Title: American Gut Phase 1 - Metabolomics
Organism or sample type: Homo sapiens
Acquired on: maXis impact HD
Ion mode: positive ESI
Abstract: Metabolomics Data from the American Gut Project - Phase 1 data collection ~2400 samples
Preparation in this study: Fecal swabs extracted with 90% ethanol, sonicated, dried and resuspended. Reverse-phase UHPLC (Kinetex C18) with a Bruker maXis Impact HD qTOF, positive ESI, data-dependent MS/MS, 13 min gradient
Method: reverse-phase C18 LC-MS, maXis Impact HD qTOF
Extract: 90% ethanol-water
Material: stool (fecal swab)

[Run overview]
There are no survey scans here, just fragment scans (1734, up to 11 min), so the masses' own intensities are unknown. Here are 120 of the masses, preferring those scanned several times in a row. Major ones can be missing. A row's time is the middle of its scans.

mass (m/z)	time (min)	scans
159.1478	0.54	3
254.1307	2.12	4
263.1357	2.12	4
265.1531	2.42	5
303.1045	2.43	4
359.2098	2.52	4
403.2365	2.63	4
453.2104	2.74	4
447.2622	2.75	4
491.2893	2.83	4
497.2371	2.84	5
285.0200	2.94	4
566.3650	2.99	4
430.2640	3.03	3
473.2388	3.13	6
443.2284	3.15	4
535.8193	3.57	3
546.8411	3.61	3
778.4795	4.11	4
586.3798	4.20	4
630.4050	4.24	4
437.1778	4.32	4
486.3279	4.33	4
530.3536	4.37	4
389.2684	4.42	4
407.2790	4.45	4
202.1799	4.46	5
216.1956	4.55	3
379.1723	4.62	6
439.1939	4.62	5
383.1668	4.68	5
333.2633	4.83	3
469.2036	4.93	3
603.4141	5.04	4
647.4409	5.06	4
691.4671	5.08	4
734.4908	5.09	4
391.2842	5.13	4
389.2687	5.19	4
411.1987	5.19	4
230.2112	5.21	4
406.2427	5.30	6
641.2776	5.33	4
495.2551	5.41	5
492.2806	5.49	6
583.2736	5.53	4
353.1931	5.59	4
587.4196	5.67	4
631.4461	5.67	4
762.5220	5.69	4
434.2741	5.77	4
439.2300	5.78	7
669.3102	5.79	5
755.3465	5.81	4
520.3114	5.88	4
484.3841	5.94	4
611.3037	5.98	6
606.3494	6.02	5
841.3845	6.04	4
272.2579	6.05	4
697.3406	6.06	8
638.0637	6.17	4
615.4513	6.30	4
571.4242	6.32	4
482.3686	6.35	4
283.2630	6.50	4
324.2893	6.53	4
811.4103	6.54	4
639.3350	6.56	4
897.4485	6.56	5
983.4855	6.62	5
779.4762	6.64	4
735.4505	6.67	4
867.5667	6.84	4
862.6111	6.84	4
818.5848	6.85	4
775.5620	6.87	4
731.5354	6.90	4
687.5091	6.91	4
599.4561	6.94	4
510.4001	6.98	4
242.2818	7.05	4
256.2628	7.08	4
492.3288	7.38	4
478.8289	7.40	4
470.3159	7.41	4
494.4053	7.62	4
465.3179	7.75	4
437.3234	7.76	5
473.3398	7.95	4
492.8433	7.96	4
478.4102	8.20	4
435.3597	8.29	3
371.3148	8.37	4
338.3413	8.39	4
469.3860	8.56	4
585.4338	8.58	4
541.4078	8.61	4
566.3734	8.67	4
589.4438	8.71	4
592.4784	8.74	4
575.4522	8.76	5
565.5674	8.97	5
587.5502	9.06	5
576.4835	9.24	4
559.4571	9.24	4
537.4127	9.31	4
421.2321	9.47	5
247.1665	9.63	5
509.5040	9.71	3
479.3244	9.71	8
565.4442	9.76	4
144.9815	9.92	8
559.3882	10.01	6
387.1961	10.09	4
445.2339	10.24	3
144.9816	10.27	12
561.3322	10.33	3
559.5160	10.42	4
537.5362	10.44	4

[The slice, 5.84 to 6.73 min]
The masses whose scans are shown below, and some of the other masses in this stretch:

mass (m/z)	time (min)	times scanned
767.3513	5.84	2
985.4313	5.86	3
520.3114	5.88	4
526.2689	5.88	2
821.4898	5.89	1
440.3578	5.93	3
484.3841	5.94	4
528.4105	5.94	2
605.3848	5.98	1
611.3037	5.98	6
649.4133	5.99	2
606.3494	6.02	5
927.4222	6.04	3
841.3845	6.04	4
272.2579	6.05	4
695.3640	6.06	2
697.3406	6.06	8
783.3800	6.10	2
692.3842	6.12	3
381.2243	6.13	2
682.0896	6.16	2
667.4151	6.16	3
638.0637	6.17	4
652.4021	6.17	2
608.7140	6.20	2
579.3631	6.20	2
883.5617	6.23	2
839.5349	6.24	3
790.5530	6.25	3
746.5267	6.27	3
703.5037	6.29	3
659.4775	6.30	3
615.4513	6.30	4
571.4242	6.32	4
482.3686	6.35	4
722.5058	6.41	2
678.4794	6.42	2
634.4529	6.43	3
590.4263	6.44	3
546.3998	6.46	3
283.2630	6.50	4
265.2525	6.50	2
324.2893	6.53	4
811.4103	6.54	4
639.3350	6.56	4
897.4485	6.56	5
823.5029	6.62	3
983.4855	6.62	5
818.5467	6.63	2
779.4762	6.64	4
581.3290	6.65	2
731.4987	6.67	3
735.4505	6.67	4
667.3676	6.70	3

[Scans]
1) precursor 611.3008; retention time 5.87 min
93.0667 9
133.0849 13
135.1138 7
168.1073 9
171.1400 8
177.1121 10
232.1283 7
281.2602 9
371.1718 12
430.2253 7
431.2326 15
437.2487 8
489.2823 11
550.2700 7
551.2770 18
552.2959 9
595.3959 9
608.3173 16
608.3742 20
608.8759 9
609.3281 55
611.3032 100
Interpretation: Best ion formula, uncertain: C29H48NaO12+. A better scan would help confirm this.

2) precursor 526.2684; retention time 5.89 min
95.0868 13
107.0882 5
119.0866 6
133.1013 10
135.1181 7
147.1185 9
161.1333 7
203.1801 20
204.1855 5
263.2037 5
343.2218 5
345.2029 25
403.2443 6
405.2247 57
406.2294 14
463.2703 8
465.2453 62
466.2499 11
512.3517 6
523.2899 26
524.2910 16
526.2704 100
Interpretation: By mass alone: 133.1013 C10H13+. No formula scored well. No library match.

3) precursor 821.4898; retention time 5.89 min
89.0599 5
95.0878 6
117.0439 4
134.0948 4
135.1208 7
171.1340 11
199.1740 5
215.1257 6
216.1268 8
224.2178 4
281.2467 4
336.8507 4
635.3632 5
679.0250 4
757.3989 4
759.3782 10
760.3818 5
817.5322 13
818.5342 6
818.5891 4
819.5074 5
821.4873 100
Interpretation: By mass alone: 117.0439 C7H5N2+, 89.0599 C4H9O2+. Often a marker: 89.0599 (polyethylene glycol unit); isomers are possible. No formula scored well. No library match.

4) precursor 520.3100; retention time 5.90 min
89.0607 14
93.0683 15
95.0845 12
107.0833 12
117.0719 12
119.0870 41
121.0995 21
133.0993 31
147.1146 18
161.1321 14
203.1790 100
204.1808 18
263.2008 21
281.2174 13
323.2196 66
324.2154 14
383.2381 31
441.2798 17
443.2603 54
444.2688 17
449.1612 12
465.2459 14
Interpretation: Ion formula C25H46NO10+; adduct and structure open. A better scan would help confirm this.

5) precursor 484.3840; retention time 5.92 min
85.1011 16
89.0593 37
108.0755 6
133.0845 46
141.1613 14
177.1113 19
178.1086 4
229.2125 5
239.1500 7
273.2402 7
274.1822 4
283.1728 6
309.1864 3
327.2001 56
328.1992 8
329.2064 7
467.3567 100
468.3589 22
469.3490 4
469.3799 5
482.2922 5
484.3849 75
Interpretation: Ion C24H54NO8+, likely [M+NH4]+ of C24H50O8; structure open. A better scan would help confirm this. Confidence 0.70.
Ranked candidates for C24H50O8 [M+NH4]+: 24% CCCCCCCCCCOCCOCCOCCOCCOCCOCCOCCO; 4% CCCCCCCCCCC(O)COCCOCCOCCOCCOCCOCCO; 72% other
Fragment ions: 484.3849 C24H54NO8+ precursor; 467.3567 C24H51O8+ (loss of NH3); 327.2001 C14H31O8+; 177.1113 C8H17O4+; 89.0593 C4H9O2+; 85.1011 C6H13+

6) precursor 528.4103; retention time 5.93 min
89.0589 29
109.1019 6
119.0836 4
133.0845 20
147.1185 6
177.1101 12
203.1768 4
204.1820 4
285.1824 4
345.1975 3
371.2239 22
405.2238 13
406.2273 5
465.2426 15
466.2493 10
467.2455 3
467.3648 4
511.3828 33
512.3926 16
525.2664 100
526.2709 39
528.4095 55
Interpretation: Best ion formula, uncertain: C26H58NO9+. A better scan would help confirm this.

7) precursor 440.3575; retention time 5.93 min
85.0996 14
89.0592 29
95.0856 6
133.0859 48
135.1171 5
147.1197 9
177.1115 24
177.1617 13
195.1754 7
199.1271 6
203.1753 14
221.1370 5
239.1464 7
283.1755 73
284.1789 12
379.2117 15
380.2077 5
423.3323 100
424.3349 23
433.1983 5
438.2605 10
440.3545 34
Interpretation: Ion C22H50NO7+, likely [M+NH4]+ of C22H46O7; structure open. Confidence 0.92. Class: Organooxygen compounds. A better scan would help confirm this.
Ranked candidates for C22H46O7 [M+NH4]+: 37% CCCCCCCCCCOCCOCCOCCOCCOCCOCCO; 4% CCCCCCCCC(C)OCCOCCOCCOCCOCCOCCO (in silico); 4% CCCCCC(CCC)COCCOCCOCCOCCOCCOCCO; 55% other
Fragment ions: 440.3545 C22H50NO7+ precursor; 423.3323 C22H47O7+ (loss of NH3); 283.1755 C12H27O7+; 221.1370 C10H21O5+; 177.1115 C8H17O4+; 135.1171 C10H15+; 133.0859 C6H13O3+; 95.0856 C7H11+; 89.0592 C4H9O2+

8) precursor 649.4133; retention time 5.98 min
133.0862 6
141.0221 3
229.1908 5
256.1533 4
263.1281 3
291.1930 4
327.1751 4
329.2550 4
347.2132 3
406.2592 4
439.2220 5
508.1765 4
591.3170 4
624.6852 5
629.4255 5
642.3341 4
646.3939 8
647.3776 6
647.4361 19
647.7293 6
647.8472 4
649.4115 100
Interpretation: Best ion formula, uncertain: C31H62NaO12+. Another ion of the same compound would help confirm this.

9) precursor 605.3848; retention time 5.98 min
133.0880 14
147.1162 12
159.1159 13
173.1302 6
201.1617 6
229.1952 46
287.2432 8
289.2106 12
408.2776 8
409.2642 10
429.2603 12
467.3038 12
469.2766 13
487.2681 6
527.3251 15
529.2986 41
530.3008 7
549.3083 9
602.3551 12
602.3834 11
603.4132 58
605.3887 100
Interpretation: By mass alone: 159.1159 C12H15+, 147.1162 C11H15+. No formula scored well. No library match.

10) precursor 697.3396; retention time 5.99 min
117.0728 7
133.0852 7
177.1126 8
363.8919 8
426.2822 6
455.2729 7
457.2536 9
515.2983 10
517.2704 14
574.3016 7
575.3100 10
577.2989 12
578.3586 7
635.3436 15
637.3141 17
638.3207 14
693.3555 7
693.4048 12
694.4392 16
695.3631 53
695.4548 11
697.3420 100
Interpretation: Best ion formula, uncertain: C33H54NaO14+. A better scan would help confirm this.

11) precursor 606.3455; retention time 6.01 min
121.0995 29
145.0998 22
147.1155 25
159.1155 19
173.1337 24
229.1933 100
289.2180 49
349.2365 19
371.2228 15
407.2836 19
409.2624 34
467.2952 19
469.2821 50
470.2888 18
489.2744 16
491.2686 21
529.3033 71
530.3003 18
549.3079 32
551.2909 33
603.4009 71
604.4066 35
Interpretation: Best ion formula, uncertain: C29H52NO12+. A better scan would help confirm this.

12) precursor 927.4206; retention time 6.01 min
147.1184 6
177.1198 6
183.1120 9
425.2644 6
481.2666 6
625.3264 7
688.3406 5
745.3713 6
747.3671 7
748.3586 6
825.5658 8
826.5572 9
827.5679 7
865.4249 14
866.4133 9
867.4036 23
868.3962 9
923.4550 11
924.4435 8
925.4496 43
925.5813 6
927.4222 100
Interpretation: Best ion formula, uncertain: C43H68NaO20+. A better scan would help confirm this.

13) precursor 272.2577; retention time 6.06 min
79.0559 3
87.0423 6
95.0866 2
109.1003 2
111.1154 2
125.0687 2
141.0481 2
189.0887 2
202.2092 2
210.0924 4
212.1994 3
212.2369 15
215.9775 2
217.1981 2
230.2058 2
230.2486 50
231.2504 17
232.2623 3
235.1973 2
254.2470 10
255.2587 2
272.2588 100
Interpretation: Ion formula C16H34NO2+; adduct and structure open. A better scan would help confirm this. Confidence 0.94.
Fragment ions: 272.2588 C16H34NO2+ precursor; 254.2470 C16H32NO+ (loss of H2O); 230.2486 C14H32NO+ (loss of C2H2O); 212.2369 C14H30N+ (loss of C2H4O2); 212.1994 C13H26NO+ (loss of C3H8O); 109.1003 C8H13+

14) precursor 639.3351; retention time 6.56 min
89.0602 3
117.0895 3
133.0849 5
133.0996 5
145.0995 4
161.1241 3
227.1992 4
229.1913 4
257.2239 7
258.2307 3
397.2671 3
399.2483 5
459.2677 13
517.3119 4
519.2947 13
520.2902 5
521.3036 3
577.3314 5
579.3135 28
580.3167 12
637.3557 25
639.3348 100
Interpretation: Best ion formula, uncertain: C31H52NaO12+. A better scan would help confirm this. Confidence 0.81.
Fragment ions: 639.3348 C31H52NaO12+ precursor; 579.3135 C29H48NaO10+ (loss of C2H4O2); 577.3314 C30H50NaO9+ (loss of CH2O3); 399.2483 C23H36NaO4+; 227.1992 C14H27O2+; 133.0849 C6H13O3+; 89.0602 C4H9O2+

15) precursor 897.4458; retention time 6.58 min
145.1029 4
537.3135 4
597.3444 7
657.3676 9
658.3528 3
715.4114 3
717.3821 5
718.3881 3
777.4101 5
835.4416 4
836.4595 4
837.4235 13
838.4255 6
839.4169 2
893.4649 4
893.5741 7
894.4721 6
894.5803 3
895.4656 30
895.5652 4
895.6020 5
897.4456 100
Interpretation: Best ion formula, uncertain: C43H70NaO18+. A better scan would help confirm this.

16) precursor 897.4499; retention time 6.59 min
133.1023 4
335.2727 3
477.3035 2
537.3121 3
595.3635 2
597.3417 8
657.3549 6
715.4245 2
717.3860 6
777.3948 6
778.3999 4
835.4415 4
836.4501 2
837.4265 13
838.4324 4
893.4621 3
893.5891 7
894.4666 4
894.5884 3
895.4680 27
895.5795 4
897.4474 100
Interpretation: Best ion formula, uncertain: C43H70NaO18+. A better scan would help confirm this.

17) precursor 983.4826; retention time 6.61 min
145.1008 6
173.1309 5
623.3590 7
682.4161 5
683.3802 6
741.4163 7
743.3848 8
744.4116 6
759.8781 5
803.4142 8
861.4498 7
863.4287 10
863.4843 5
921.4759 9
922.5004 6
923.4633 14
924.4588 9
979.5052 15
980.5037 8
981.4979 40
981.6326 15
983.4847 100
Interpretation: Best ion formula, uncertain: C47H76NaO20+.

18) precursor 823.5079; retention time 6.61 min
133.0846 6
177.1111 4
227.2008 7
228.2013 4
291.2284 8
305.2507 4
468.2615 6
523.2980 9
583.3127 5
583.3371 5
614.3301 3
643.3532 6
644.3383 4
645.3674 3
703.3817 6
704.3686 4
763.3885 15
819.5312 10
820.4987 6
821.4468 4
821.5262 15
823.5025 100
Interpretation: Best ion formula, uncertain: C39H76NaO16+. Another ion of the same compound would help confirm this.

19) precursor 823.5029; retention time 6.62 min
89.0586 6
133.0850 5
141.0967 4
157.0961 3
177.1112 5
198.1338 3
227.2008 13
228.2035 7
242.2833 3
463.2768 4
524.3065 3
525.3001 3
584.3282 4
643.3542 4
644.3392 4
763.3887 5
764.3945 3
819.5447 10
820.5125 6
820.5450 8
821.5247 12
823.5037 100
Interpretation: Best ion formula, uncertain: C39H76NaO16+. Another ion of the same compound would help confirm this.

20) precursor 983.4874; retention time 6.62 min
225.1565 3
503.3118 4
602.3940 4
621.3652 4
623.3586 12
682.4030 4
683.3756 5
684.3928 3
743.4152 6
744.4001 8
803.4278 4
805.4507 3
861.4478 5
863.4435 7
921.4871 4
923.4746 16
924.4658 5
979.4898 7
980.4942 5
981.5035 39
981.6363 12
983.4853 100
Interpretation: Best ion formula, uncertain: C47H76NaO20+. A better scan would help confirm this.

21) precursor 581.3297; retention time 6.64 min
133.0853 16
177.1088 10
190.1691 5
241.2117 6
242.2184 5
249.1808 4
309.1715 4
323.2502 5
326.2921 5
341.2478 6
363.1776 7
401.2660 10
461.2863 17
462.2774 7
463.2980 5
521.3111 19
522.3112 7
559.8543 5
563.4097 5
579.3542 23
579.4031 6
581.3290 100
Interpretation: Best ion formula, uncertain: C29H50NaO10+. A better scan would help confirm this.

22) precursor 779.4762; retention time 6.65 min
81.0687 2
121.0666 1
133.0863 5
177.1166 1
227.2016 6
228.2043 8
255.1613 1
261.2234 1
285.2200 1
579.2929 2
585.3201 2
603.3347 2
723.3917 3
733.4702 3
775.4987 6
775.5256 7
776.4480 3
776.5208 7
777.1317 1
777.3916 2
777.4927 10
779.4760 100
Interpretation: Losses from the precursor: CH2O2 to 733.4702. By mass alone: 133.0863 C6H13O3+. Often a marker: 133.0863 (polyethylene glycol unit); isomers are possible. No formula scored well. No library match.

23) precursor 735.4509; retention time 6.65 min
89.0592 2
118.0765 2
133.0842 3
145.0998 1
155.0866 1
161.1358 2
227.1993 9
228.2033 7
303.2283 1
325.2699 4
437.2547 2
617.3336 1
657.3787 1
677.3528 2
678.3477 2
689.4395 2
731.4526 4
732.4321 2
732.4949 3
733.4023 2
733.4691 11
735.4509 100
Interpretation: Best ion formula, uncertain: C35H68NaO14+. Another ion of the same compound would help confirm this.

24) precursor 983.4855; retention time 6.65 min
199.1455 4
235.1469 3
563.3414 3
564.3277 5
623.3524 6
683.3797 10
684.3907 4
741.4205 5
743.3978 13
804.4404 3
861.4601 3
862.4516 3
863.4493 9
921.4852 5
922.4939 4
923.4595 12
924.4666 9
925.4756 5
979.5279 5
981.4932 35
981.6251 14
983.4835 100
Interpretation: Best ion formula, uncertain: C47H76NaO20+. A better scan would help confirm this. Confidence 0.86.
Fragment ions: 983.4835 C47H76NaO20+ precursor; 923.4595 C45H72NaO18+ (loss of C2H4O2); 921.4852 C46H74NaO17+ (loss of CH2O3); 623.3524 C35H52NaO8+; 235.1469 C18H19+

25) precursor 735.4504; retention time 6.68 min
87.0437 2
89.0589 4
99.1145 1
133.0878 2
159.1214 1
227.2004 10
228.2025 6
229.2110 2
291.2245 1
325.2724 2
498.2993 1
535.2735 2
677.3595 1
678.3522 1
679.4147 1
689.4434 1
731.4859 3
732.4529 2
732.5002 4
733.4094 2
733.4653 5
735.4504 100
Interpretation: Best ion formula, uncertain: C35H68NaO14+. Another ion of the same compound would help confirm this.

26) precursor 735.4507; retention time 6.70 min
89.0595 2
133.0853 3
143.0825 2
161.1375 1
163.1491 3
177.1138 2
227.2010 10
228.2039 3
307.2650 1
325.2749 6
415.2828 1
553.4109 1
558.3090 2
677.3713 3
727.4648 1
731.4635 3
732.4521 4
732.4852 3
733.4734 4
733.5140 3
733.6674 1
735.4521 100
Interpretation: Best ion formula, uncertain: C35H68NaO14+. Another ion of the same compound would help confirm this.

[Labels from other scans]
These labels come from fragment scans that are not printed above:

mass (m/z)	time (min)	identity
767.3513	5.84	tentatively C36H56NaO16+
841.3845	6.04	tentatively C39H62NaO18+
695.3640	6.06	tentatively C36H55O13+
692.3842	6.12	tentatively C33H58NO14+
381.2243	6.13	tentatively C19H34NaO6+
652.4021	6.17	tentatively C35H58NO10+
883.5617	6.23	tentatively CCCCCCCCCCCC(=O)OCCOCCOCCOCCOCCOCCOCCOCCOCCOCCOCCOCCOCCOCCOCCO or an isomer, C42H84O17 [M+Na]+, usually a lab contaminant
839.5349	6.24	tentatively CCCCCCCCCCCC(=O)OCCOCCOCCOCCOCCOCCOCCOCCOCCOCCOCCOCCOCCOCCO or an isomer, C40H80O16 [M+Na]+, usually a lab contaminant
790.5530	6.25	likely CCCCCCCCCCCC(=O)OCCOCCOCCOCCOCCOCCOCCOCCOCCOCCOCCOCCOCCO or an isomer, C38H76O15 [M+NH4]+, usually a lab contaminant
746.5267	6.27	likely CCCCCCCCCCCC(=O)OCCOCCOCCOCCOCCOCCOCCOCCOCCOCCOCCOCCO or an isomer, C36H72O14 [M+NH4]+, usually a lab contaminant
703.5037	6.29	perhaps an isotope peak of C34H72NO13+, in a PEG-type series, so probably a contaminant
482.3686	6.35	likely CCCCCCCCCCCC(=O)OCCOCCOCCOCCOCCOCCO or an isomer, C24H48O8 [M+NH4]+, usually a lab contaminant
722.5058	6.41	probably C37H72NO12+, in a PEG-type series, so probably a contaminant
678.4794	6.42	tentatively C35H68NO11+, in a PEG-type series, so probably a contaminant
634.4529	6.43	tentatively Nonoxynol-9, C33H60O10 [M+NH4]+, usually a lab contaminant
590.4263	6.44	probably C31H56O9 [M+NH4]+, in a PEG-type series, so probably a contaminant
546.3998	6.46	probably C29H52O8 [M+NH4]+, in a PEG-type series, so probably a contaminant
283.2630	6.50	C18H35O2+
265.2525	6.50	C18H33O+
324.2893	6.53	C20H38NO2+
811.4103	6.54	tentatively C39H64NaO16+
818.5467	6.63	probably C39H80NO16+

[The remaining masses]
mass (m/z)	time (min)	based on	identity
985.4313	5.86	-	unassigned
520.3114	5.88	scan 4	probably C25H46NO10+
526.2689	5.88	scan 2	unassigned
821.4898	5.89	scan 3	unassigned
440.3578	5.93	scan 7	probably C22H46O7 [M+NH4]+
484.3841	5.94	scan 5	probably C24H50O8 [M+NH4]+
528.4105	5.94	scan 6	tentatively C26H58NO9+
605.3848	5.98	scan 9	unassigned
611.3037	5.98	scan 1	tentatively C29H48NaO12+
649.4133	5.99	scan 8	tentatively C31H62NaO12+
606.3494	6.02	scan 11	tentatively C29H52NO12+
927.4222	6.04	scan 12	tentatively C43H68NaO20+
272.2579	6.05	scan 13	probably C16H34NO2+
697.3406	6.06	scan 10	tentatively C33H54NaO14+
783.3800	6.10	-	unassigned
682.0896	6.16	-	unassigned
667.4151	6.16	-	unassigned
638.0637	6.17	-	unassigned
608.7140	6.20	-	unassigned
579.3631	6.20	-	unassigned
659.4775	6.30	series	likely an ethoxylated polymer, one of a series 44.026 Da apart in neutral mass
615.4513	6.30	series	likely an ethoxylated polymer, one of a series 44.026 Da apart in neutral mass
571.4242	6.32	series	likely an ethoxylated polymer, one of a series 44.026 Da apart in neutral mass
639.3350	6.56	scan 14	tentatively C31H52NaO12+
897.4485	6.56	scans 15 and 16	tentatively C43H70NaO18+
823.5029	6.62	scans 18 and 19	tentatively C39H76NaO16+
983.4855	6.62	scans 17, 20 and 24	tentatively C47H76NaO20+
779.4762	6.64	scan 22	unassigned
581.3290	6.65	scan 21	tentatively C29H50NaO10+
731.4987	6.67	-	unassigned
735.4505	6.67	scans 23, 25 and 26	tentatively C35H68NaO14+
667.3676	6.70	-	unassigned